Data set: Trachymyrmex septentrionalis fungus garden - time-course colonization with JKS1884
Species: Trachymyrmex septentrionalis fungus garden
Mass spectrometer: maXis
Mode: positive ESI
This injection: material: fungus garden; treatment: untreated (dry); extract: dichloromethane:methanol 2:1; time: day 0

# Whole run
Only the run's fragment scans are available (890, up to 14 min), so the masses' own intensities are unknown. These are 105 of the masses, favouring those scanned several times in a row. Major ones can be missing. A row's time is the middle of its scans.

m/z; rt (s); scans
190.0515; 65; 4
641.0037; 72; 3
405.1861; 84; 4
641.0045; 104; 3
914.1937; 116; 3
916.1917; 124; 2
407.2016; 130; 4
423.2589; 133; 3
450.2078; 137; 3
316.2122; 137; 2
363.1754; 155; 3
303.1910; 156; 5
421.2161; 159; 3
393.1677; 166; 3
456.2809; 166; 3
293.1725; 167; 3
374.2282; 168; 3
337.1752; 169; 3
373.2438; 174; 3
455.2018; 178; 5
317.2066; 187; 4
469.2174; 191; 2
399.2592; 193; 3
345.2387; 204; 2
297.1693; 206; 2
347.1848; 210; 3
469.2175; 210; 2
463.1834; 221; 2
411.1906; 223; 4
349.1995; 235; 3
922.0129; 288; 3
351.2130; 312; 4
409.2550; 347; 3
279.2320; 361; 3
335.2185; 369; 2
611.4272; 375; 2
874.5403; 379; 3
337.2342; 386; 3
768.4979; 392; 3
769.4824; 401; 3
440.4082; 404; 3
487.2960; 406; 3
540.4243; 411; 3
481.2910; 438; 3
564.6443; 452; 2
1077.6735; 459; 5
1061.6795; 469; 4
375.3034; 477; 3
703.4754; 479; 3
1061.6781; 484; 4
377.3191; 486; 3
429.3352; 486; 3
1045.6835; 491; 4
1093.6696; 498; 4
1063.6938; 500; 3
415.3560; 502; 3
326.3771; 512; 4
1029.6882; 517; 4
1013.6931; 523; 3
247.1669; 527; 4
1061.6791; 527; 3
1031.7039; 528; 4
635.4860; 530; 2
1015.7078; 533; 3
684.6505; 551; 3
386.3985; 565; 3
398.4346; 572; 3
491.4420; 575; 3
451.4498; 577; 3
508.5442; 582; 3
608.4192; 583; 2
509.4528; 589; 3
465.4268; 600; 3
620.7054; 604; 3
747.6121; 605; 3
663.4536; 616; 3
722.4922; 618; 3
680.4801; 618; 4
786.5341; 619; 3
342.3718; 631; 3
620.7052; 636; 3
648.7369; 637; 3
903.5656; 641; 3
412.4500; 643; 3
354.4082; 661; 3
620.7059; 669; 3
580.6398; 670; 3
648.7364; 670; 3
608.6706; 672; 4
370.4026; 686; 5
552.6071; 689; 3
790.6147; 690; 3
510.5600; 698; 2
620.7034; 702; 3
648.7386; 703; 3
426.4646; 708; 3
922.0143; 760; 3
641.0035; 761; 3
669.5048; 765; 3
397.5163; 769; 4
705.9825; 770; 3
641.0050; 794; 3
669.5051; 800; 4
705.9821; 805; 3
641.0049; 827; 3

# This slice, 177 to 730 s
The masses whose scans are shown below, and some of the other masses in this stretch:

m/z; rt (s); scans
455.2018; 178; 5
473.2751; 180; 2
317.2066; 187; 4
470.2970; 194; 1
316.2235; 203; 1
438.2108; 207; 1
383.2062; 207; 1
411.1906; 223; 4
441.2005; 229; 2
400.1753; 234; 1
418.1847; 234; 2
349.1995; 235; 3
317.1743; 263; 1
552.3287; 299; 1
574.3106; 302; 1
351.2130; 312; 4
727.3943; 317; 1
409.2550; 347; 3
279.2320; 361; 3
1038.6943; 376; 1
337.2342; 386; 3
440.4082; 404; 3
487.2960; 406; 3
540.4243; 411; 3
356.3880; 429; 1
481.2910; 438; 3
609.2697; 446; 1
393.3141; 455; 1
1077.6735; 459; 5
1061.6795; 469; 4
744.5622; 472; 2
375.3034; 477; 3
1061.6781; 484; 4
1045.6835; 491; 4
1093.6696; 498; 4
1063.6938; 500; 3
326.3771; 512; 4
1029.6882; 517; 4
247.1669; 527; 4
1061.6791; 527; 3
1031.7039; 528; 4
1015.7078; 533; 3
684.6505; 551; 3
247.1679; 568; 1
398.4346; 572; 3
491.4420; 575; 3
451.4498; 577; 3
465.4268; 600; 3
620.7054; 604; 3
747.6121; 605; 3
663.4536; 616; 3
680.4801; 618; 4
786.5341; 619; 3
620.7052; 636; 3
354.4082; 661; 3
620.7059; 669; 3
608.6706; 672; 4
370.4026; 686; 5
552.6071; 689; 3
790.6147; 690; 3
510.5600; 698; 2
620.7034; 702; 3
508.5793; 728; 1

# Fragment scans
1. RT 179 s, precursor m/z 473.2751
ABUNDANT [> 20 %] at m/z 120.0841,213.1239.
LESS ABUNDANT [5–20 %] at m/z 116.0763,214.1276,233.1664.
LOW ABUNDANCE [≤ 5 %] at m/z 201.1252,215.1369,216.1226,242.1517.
Composition C25H37N4O5+; not identified further. (p = 0.98). Class: Polypeptides.
Assigned peaks: 233.1664 C14H21N2O+; 213.1239 C10H17N2O3+

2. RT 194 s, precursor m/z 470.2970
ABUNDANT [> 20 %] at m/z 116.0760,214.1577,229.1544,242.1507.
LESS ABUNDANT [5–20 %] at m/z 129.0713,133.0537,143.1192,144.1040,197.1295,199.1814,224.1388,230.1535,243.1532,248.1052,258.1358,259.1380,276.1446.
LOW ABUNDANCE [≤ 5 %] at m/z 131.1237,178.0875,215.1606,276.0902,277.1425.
C22H40N5O6+; most likely C22H39N5O6 as [M+H]+. No structure assigned. (p = 0.96).
Assigned peaks: 277.1425 C11H21N2O6+ (loss of C11H19N3); 276.1446 C12H22NO6+ (loss of C10H18N4); 248.1052 C12H14N3O3+; 242.1507 C11H20N3O3+; 199.1814 C11H23N2O+; 197.1295 C10H17N2O2+; 178.0875 C10H12NO2+; 143.1192 C7H15N2O+; 129.0713 C10H9+

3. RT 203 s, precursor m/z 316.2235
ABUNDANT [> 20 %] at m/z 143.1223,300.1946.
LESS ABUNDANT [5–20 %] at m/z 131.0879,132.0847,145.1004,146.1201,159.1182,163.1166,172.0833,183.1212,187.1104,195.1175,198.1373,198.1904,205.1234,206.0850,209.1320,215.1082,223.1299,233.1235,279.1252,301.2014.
Tentative composition C15H30N3O4+. The call may need more than this one scan.

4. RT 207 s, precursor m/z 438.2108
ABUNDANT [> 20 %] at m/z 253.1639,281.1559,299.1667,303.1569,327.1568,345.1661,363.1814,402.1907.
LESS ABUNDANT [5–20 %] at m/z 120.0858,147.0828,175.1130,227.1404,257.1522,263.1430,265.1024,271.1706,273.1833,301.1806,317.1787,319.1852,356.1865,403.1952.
Composition C22H32NO8+; not identified further. (p = 0.96).
Assigned peaks: 402.1907 C22H28NO6+ (loss of 2 H2O); 363.1814 C20H27O6+ (loss of C2H5NO2); 356.1865 C21H26NO4+; 301.1806 C19H25O3+ (loss of C3H7NO5); 299.1667 C19H23O3+ (loss of C3H9NO5); 281.1559 C19H21O2+; 271.1706 C18H23O2+ (loss of C4H9NO6); 263.1430 C19H19O+; 175.1130 C12H15O+

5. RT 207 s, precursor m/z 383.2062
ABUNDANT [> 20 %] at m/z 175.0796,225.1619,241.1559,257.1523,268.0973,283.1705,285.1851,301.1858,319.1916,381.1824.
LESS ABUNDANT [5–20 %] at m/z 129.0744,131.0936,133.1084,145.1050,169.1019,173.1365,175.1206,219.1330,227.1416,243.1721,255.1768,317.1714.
Tentative composition C20H31O7+. Another ion of the same compound would help confirm this.

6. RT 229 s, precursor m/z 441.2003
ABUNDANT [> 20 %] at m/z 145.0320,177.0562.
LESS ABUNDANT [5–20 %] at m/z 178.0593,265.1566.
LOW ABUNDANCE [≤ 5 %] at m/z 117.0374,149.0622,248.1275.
[M+H]+ of Diferuloyl putrescine (C24H28N2O6); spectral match. COc1cc(C=CC(=O)NCCCCNC(=O)C=Cc2ccc(O)c(OC)c2)ccc1O.
Assigned peaks: 265.1566 C14H21N2O3+ (piece *NCCCCNC(=O)C=Cc1ccc(O)c(OC)c1); 177.0562 C10H9O3+ feruloyl acylium

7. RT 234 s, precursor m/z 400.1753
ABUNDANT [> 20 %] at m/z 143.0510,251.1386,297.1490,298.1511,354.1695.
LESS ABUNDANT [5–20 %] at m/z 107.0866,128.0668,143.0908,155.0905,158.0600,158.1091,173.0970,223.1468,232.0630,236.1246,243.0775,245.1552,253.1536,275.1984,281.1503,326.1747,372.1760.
Composition C22H26NO6+; not identified further. (p = 0.99).
Assigned peaks: 354.1695 C21H24NO4+ (loss of CH2O2); 297.1490 C19H21O3+ (loss of C3H5NO3); 245.1552 C16H21O2+ (loss of C6H5NO4); 232.0630 C12H10NO4+ (loss of C10H16O2); 173.0970 C12H13O+; 158.0600 C10H8NO+; 143.0510 C10H7O+; 107.0866 C8H11+

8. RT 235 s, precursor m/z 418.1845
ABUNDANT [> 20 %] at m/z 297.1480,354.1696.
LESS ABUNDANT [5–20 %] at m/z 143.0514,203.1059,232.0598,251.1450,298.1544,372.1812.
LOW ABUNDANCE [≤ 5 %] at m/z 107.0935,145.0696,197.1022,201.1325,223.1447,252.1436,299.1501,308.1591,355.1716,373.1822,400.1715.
C22H28NO7+; most likely C22H27NO7 as [M+H]+. No structure assigned. (p = 0.91).
Assigned peaks: 372.1812 C21H26NO5+ (loss of CH2O2); 297.1480 C19H21O3+ (loss of C3H7NO4); 251.1450 C18H19O+ (loss of C4H9NO6)

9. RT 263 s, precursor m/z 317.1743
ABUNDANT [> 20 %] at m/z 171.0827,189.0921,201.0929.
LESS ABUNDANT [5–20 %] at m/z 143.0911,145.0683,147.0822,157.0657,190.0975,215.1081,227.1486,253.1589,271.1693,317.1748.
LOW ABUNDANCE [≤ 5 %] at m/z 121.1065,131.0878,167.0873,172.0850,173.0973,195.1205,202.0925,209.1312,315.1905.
C19H25O4+; most likely C19H24O4 as [M+H]+. No structure assigned. (p = 0.96). Class: Prenol lipids.
Assigned peaks: 317.1748 C19H25O4+ (precursor); 271.1693 C18H23O2+ (loss of CH2O2); 253.1589 C18H21O+ (loss of CH2O2 + H2O); 215.1081 C14H15O2+ (loss of C5H10O2); 201.0929 C13H13O2+ (loss of C6H12O2); 189.0921 C12H13O2+ (loss of C7H12O2); 173.0973 C12H13O+ (loss of C7H12O3); 157.0657 C11H9O+ (loss of C8H16O3); 147.0822 C10H11O+ (loss of C9H14O3)

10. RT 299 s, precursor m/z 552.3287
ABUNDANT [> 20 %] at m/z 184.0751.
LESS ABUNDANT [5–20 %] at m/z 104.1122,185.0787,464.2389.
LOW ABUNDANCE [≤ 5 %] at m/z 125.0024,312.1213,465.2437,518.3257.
C26H51NO9P+; most likely C26H50NO9P as [M+H]+. No structure assigned. (p = 0.98).
Assigned peaks: 184.0751 C5H15NO4P+

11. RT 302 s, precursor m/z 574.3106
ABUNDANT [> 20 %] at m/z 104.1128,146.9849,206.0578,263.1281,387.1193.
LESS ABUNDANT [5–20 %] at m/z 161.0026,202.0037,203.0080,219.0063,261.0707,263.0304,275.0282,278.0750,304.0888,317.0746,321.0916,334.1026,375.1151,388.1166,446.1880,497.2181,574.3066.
Elutes with scan 10, and together they fit one molecule, C26H50NO9P, as [M+H]+ there and [M+Na]+ here. A weak lead: LPC 18:2;O2, C26H50NO9P, [M+Na]+. (p = 0.52).
Assigned peaks: 388.1166 C14H24NNaO8P+ (loss of C12H26O); 387.1193 C15H25NaO8P+ (loss of C11H25NO); 334.1026 C11H22NNaO7P+; 263.0304 C7H13NaO7P+; 203.0080 C5H9NaO5P+; 146.9849 C4H4O4P+

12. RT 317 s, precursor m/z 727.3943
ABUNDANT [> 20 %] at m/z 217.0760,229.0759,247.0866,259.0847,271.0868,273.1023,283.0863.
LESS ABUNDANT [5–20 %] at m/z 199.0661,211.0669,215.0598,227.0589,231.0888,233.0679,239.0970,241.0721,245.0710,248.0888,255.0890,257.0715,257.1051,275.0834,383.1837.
Ranked ion formulas (unconfirmed): C44H59N2O3S2+ 0.21. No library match.

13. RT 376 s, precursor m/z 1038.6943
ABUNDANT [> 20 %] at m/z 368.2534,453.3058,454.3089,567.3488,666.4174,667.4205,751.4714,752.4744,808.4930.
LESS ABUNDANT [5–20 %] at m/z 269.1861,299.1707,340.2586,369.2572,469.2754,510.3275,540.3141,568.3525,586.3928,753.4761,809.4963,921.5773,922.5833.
C50H92N11O12+; most likely C50H91N11O12 as [M+H]+. No structure assigned. (p = 0.97).
Assigned peaks: 921.5773 C44H77N10O11+ (loss of C6H15NO)
Possible structures for C50H91N11O12 [M+H]+ (probability): CCCCCCCC(=O)NC(C)(C)C(=O)NCC(=O)NC(C(=O)NC(C)(C)C(=O)NCC(=O)NCC(=O)NC(C(=O)NC(C)(C)C(=O)NCC(=O)NC(C(=O)NC(CO)CC(C)C)C(C)CC)C(C)C)C(C)C: 48%; none of these: 52%

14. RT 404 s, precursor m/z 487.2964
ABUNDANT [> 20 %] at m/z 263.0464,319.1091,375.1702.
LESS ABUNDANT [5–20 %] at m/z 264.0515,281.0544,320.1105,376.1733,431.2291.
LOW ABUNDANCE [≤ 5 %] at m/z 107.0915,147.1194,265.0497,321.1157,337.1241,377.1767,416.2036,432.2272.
Tentative composition C29H44O4P+. This scan alone may not settle the call. (p = 0.82).
Assigned peaks: 319.1091 C17H20O4P+ (loss of C12H24); 263.0464 C13H12O4P+

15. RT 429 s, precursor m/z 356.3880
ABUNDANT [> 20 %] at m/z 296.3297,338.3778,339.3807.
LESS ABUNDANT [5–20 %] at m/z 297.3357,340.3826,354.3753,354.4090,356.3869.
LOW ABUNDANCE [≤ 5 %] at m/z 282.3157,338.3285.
C23H50NO+; most likely C23H49NO as [M+H]+. No structure assigned. (p = 0.94).
Assigned peaks: 356.3869 C23H50NO+ (precursor); 338.3778 C23H48N+ (loss of H2O)

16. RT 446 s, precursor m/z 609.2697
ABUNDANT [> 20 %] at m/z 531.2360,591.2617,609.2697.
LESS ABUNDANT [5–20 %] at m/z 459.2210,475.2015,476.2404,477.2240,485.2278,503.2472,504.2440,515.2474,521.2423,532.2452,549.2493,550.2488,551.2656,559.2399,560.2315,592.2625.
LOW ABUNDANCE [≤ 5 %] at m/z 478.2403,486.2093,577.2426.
Tentative composition C35H37N4O6+. (p = 0.80).
Assigned peaks: 609.2697 C35H37N4O6+ (precursor); 591.2617 C35H35N4O5+ (loss of H2O); 559.2399 C34H31N4O4+; 551.2656 C33H35N4O4+ (loss of C2H2O2); 550.2488 C34H34N2O5+•; 549.2493 C33H33N4O4+ (loss of C2H4O2); 532.2452 C30H34N3O6+ (loss of C5H3N); 531.2360 C30H33N3O6+•; 521.2423 C28H33N4O6+ (loss of C7H4); 486.2093 C33H28NO3+ (loss of C2H9N3O3); 485.2278 C33H29N2O2+ (loss of C2H8N2O4); 478.2403 C32H32NO3+ (loss of C3H5N3O3); 477.2240 C34H27N3+•; 476.2404 C33H32O3+•

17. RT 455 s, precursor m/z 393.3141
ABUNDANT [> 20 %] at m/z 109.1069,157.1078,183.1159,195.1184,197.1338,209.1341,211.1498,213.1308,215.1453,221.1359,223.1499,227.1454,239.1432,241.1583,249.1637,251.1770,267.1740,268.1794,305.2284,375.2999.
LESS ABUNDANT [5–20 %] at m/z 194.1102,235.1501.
Tentative composition C28H41O+. (p = 0.80).
Assigned peaks: 305.2284 C23H29+ (loss of C5H12O); 267.1740 C19H23O+ (loss of C9H18); 249.1637 C19H21+ (loss of C9H20O); 241.1583 C17H21O+ (loss of C11H20); 239.1432 C17H19O+ (loss of C11H22); 235.1501 C18H19+ (loss of C10H22O); 227.1454 C16H19O+ (loss of C12H22); 223.1499 C17H19+ (loss of C11H22O); 215.1453 C15H19O+ (loss of C13H22); 211.1498 C16H19+ (loss of C12H22O); 209.1341 C16H17+ (loss of C12H24O); 197.1338 C15H17+ (loss of C13H24O); 195.1184 C15H15+ (loss of C13H26O); 194.1102 C15H14+•

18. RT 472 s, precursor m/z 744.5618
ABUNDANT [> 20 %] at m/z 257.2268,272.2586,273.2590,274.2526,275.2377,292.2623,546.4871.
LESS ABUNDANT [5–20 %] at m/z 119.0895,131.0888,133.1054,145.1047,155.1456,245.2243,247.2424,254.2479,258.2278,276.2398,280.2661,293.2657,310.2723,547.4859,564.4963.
Lipid HexCer 35:2;O4 (C41H77NO10, [M+H]+); chains and positions are not fixed. (p = 0.92).
Assigned peaks: 564.4963 C39H64O2+•; 280.2661 C18H34NO+; 275.2377 C19H31O+; 274.2526 C19H32N+; 272.2586 C16H34NO2+; 257.2268 C19H29+; 254.2479 C16H32NO+; 247.2424 C18H31+

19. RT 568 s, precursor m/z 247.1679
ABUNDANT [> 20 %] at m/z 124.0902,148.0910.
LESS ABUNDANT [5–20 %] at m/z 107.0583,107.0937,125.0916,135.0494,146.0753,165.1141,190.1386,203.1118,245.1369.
Tentative composition C12H19N6+. The call may need more than this one scan. Some main peaks are unassigned, so the spectrum may be mixed.

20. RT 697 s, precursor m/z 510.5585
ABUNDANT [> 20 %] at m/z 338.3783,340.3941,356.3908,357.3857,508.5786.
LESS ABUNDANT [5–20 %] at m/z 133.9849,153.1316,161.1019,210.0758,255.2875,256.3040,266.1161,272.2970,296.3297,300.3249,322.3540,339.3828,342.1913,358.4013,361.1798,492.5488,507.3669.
Tentative composition C34H72NO+. This scan alone may not settle the call. (p = 0.69).
Assigned peaks: 356.3908 C23H50NO+ (loss of C11H22); 340.3941 C23H50N+ (loss of C11H22O); 338.3783 C23H48N+ (loss of C11H24O); 272.2970 C17H38NO+

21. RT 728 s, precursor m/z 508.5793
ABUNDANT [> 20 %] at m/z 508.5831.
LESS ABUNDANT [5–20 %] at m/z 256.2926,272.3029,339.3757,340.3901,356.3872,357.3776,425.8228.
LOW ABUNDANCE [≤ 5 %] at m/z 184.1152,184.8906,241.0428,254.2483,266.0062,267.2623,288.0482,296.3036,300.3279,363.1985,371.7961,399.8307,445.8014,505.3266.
Tentative composition C35H74N+. This scan alone may not settle the call.

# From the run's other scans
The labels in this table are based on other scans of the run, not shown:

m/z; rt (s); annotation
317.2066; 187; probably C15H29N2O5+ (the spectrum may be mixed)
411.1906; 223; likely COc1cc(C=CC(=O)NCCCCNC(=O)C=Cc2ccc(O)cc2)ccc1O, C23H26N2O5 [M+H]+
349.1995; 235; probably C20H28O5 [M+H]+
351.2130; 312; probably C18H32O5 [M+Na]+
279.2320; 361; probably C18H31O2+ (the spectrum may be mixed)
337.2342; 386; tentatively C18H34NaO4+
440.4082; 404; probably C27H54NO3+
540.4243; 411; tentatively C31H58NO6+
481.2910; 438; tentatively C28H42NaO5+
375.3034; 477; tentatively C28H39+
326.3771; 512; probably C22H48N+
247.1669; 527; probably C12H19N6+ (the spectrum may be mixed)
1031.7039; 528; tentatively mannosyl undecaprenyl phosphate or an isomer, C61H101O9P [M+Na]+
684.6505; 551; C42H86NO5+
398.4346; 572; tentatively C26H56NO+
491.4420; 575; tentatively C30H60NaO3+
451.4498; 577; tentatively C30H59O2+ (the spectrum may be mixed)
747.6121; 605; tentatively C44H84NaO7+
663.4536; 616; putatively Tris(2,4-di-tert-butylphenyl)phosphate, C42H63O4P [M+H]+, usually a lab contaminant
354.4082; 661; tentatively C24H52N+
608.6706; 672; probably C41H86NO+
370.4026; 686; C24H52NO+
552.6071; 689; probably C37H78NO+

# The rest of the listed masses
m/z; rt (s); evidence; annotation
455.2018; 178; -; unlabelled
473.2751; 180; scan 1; C25H37N4O5+
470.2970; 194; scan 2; probably C22H39N5O6 [M+H]+
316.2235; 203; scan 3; tentatively C15H30N3O4+
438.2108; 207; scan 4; C22H32NO8+
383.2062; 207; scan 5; tentatively C20H31O7+
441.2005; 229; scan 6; putatively Diferuloyl putrescine, C24H28N2O6 [M+H]+
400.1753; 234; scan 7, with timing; probably [M+H-H2O]+ of the molecule that gives 418.1847 (C22H27NO7)
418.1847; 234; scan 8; probably C22H27NO7 [M+H]+
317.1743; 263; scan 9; probably C19H24O4 [M+H]+
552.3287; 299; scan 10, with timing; probably [M+H]+ of the molecule that gives 574.3106 (tentatively LPC 18:2;O2)
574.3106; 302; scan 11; tentatively LPC 18:2;O2, C26H50NO9P [M+Na]+
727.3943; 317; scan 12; unlabelled
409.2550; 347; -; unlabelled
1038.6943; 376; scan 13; probably C50H91N11O12 [M+H]+
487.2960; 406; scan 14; tentatively C29H44O4P+
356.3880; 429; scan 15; probably C23H49NO [M+H]+
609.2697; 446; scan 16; tentatively C35H37N4O6+
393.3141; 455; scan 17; tentatively C28H41O+
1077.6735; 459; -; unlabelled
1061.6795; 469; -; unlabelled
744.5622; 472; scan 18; HexCer 35:2;O4, C41H77NO10 [M+H]+
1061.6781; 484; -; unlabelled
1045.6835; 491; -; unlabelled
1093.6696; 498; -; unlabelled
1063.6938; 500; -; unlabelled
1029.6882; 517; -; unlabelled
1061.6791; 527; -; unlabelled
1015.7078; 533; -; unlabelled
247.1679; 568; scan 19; tentatively C12H19N6+ (the spectrum may be mixed)
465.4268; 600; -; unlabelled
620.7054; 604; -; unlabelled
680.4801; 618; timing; probably [M+NH4]+ of the molecule that gives 663.4536 (putatively Tris(2,4-di-tert-butylphenyl)phosphate), usually a lab contaminant
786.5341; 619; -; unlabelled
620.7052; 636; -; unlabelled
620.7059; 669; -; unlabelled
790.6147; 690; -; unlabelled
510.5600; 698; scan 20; tentatively C34H72NO+
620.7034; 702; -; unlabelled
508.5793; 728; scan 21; tentatively C35H74N+

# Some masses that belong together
- At 234 s, 2 masses probably come from one molecule, C22H27NO7: 418.1847 [M+H]+ and 400.1753 [M+H-H2O]+.
- At 302 s, 2 masses probably come from one molecule, tentatively LPC 18:2;O2 (C26H50NO9P): 574.3106 [M+Na]+ and 552.3287 [M+H]+.
- At 616 s, 2 masses probably come from one molecule, putatively Tris(2,4-di-tert-butylphenyl)phosphate (C42H63O4P), usually a lab contaminant: 663.4536 [M+H]+ and 680.4801 [M+NH4]+.